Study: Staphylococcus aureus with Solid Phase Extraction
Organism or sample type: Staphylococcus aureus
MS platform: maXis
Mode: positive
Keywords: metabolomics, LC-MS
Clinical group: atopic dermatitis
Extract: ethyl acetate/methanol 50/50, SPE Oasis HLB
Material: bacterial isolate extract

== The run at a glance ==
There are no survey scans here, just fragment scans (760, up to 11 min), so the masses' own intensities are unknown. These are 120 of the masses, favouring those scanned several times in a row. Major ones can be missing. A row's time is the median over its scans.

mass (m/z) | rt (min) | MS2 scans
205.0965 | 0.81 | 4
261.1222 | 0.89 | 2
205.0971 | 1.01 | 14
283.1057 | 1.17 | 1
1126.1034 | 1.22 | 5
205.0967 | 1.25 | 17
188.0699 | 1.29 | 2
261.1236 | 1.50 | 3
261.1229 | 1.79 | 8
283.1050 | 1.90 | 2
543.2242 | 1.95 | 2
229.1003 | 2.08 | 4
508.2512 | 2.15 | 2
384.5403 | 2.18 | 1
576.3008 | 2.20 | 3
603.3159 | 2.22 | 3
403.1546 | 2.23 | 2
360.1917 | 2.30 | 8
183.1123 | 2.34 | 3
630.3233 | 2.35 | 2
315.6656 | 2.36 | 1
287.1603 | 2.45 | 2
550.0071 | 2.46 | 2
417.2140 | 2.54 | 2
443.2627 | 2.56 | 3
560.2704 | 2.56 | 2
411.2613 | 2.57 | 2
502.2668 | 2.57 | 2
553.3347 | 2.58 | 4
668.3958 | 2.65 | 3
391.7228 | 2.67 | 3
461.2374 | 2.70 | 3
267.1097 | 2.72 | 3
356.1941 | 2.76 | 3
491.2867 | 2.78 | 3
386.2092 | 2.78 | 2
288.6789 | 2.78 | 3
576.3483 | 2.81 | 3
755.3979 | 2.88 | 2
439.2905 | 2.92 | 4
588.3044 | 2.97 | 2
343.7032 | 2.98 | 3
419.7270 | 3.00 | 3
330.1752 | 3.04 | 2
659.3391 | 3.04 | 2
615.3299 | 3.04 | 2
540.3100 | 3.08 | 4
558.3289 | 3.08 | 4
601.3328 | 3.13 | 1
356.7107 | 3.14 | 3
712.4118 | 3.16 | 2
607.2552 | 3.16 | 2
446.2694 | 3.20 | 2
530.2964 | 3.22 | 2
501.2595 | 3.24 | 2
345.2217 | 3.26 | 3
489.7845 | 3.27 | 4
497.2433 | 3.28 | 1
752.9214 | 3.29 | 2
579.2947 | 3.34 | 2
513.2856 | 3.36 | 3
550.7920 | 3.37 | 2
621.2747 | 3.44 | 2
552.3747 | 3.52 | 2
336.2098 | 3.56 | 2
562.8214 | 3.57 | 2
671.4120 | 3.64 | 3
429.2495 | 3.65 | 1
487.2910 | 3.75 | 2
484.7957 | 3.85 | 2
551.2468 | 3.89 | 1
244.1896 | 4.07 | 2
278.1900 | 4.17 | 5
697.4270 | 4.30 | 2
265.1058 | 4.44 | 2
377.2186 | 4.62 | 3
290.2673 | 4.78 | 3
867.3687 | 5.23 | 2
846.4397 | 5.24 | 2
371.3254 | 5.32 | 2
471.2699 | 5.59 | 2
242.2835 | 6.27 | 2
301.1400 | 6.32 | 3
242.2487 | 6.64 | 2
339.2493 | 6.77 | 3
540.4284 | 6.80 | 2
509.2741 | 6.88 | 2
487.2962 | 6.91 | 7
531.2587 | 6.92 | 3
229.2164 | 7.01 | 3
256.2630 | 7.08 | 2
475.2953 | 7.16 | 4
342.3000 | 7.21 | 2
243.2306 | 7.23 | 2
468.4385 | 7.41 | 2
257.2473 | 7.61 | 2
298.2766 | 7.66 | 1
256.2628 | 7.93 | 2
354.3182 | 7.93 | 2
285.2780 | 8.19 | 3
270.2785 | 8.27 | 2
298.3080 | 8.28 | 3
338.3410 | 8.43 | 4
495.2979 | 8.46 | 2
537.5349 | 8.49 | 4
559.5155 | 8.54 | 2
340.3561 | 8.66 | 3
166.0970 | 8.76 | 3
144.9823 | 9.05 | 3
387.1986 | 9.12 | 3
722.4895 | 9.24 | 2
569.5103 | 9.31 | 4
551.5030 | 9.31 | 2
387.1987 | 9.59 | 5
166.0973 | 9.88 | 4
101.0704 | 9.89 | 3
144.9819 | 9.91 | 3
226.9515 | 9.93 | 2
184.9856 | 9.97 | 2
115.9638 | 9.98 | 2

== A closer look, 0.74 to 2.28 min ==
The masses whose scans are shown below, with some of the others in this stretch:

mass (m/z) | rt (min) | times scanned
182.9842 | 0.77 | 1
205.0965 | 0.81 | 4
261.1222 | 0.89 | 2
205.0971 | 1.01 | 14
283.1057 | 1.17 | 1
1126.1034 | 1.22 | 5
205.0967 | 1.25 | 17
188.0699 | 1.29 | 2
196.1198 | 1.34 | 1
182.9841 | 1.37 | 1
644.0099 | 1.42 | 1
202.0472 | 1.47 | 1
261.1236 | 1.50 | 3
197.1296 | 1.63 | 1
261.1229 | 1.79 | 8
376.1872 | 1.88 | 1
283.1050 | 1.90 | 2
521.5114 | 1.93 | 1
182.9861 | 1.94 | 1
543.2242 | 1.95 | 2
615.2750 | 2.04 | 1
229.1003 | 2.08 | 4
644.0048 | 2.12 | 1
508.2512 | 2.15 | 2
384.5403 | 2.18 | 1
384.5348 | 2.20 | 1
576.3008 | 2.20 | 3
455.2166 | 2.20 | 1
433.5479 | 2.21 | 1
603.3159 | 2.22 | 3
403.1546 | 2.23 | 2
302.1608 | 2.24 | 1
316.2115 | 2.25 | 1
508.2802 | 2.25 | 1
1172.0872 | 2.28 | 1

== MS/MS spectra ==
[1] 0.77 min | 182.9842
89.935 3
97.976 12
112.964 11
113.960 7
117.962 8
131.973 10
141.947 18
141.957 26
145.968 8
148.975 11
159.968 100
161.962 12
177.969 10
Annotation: Reads as inorganic or metal-containing ion. A better scan would help confirm this. Estimated probability 0.74.

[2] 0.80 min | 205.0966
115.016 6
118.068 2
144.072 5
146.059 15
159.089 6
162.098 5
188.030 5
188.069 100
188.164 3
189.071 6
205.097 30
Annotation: Losses from the precursor: NH3 to 188.069. [M+H]+ of C11H12N2O2, probably Tryptophan, NC(Cc1c[nH]c2ccccc12)C(=O)O. Estimated probability 0.77.
Possible structures for C11H12N2O2 [M+H]+ (probability): Tryptophan, NC(Cc1c[nH]c2ccccc12)C(=O)O (0.77); something else (0.23)

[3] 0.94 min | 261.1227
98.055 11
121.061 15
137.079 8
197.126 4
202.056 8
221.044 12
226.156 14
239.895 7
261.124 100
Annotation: Ion formula C14H17N2O3+; adduct and structure open. A better scan would help confirm this.

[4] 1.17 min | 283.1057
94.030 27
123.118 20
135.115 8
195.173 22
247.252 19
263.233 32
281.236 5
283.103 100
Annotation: Tentative composition C14H16N2NaO3+. Another ion of the same compound would help confirm this.

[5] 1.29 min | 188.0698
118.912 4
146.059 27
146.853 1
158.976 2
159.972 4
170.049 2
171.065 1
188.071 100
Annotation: Losses from the precursor: C2H2O to 146.059. Tentative composition C11H10NO2+. Estimated probability 0.73.

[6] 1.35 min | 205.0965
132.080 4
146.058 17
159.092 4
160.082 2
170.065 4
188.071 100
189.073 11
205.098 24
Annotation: Tryptophan, C11H12N2O2, [M+H]+, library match (level 2). SMILES NC(Cc1c[nH]c2ccccc12)C(=O)O Could also be O=C(O)CNCc1c[nH]c2ccccc12.

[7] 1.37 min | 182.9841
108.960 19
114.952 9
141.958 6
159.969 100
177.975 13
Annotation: Reads as inorganic or metal-containing ion. A better scan would help confirm this. Estimated probability 0.78.

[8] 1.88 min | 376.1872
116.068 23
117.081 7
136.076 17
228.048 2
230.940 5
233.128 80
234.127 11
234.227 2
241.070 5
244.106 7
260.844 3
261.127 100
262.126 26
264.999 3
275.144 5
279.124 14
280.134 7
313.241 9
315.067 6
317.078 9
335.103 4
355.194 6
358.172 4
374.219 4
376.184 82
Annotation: [M+H]+ of C19H25N3O5; probably Pro-Tyr-Pro, O=C(NC(Cc1ccc(O)cc1)C(=O)N1CCCC1C(=O)O)C1CCCN1 or a near isomer. Estimated probability 0.71.

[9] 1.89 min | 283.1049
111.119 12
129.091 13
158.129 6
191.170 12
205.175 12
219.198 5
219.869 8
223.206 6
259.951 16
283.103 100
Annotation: Ion formula C14H16N2NaO3+; adduct and structure open. Another ion of the same compound would help confirm this.

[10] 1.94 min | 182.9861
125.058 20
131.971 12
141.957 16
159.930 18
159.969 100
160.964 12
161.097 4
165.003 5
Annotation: Reads as inorganic or metal-containing ion. Estimated probability 0.80.

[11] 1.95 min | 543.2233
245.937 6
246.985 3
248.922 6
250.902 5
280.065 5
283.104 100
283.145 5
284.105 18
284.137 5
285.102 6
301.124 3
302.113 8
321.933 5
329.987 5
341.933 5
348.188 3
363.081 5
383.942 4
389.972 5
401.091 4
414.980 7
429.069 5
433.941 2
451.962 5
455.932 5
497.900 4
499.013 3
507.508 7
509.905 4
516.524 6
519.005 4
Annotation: Ion formula C28H32N4NaO6+; adduct and structure open. A better scan would help confirm this. Estimated probability 0.96.

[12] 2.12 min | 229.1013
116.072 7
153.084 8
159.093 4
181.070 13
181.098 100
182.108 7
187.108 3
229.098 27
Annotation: Losses from the precursor: CH4S to 181.098. C10H17N2O2S+; most likely C10H16N2O2S as [M+H]+. No structure assigned. Estimated probability 0.90. Likely class: Carboxylic acids and derivatives. A better scan would help confirm this.
Possible structures for C10H16N2O2S [M+H]+ (probability): cyclo(methionylpropyl), CSCCC1NC(=O)C2CCCN2C1=O (0.42); something else (0.58)

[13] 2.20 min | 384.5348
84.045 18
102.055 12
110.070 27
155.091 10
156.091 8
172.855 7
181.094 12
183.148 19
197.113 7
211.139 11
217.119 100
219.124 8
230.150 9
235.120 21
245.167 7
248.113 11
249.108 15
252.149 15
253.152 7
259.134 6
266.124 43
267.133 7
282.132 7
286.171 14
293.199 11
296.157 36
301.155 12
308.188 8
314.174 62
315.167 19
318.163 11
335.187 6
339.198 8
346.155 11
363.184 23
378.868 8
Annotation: Fragments with one fitting formula: 102.055 C4H8NO2+, 84.045 C4H6NO+.

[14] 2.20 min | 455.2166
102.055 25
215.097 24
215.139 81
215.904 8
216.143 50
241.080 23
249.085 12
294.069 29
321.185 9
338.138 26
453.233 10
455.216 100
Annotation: Tentative composition C20H31N4O8+. A better scan would help confirm this. Estimated probability 0.88.
Possible structures for C20H32N4O9 [M+H-H2O]+ (probability): CC(C)C(NC(=O)C1CCCN1C(=O)C(CCC(=O)O)NC(=O)C(N)CCC(=O)O)C(=O)O (in silico) (0.17); something else (0.83)

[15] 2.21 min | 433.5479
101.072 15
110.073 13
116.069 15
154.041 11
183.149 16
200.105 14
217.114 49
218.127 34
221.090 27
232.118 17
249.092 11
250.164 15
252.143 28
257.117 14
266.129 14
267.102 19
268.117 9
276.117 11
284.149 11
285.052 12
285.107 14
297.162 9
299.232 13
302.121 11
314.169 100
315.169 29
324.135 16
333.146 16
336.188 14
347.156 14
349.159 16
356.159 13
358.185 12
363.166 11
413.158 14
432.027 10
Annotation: Fragments with one fitting formula: 116.069 C5H10NO2+, 101.072 C4H9N2O+.

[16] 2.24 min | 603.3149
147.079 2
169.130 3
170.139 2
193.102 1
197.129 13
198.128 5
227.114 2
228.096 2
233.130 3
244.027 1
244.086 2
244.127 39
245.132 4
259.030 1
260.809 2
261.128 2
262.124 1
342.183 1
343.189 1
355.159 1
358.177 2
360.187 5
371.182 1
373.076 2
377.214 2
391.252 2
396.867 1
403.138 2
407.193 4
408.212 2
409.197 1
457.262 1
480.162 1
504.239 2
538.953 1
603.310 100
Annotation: Tentatively CC(C)C(N)C(=O)N1CCCC1C(=O)NC(Cc1ccc(O)cc1)C(=O)N1CCCC1C(=O)NC(CCC(N)=O)C(=O)O or a related isomer (C29H42N6O8, [M+H]+). A better scan would help confirm this. Estimated probability 0.61.

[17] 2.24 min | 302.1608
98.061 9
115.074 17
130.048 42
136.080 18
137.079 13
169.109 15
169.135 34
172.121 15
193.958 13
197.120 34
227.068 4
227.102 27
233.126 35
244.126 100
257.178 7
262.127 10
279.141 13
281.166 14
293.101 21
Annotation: Tentative composition C14H24NO6+. A better scan would help confirm this. Much of the strong signal is not assigned to this ion.

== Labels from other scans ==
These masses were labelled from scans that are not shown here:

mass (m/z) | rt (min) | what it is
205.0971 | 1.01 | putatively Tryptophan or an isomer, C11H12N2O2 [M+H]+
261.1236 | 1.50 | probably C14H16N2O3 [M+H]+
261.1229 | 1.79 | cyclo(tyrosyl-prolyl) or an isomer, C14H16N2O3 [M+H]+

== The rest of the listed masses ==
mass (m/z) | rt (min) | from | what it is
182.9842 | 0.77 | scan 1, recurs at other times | probably an inorganic or metal-containing ion (perhaps background, or a peak's tail)
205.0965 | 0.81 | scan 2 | likely Tryptophan, C11H12N2O2 [M+H]+
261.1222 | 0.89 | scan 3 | probably C14H17N2O3+
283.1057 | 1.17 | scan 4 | tentatively C14H16N2NaO3+
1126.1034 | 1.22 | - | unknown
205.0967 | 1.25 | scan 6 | putatively Tryptophan or an isomer, C11H12N2O2 [M+H]+
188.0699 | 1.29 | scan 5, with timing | probably [M+H-NH3]+ of the molecule that gives 205.0967 (putatively Tryptophan or an isomer)
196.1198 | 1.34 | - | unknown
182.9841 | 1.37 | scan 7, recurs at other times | probably an inorganic or metal-containing ion (perhaps background, or a peak's tail)
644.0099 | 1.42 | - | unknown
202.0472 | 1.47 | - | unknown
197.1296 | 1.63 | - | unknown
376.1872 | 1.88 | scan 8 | likely Pro-Tyr-Pro or an isomer, C19H25N3O5 [M+H]+
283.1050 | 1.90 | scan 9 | probably C14H16N2NaO3+
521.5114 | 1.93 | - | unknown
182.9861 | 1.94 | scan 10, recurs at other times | probably an inorganic or metal-containing ion (perhaps background, or a peak's tail)
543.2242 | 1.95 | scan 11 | probably C28H32N4NaO6+
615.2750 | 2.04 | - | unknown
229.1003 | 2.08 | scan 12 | probably C10H16N2O2S [M+H]+
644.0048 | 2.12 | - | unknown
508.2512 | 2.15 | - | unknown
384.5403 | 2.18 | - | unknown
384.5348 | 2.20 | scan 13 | unknown
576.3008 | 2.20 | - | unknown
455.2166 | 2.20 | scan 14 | tentatively C20H31N4O8+
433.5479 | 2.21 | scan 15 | unknown
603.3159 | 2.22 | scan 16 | tentatively CC(C)C(N)C(=O)N1CCCC1C(=O)NC(Cc1ccc(O)cc1)C(=O)N1CCCC1C(=O)NC(CCC(N)=O)C(=O)O or an isomer, C29H42N6O8 [M+H]+
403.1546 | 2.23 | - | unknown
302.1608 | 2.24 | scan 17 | tentatively C14H24NO6+ (the spectrum may be mixed)
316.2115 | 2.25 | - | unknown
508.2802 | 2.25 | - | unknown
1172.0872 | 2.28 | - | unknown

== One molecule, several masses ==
- At 1.25 min, 2 masses probably come from one molecule, putatively Tryptophan or an isomer (C11H12N2O2): 205.0967 [M+H]+ and 188.0699 [M+H-NH3]+.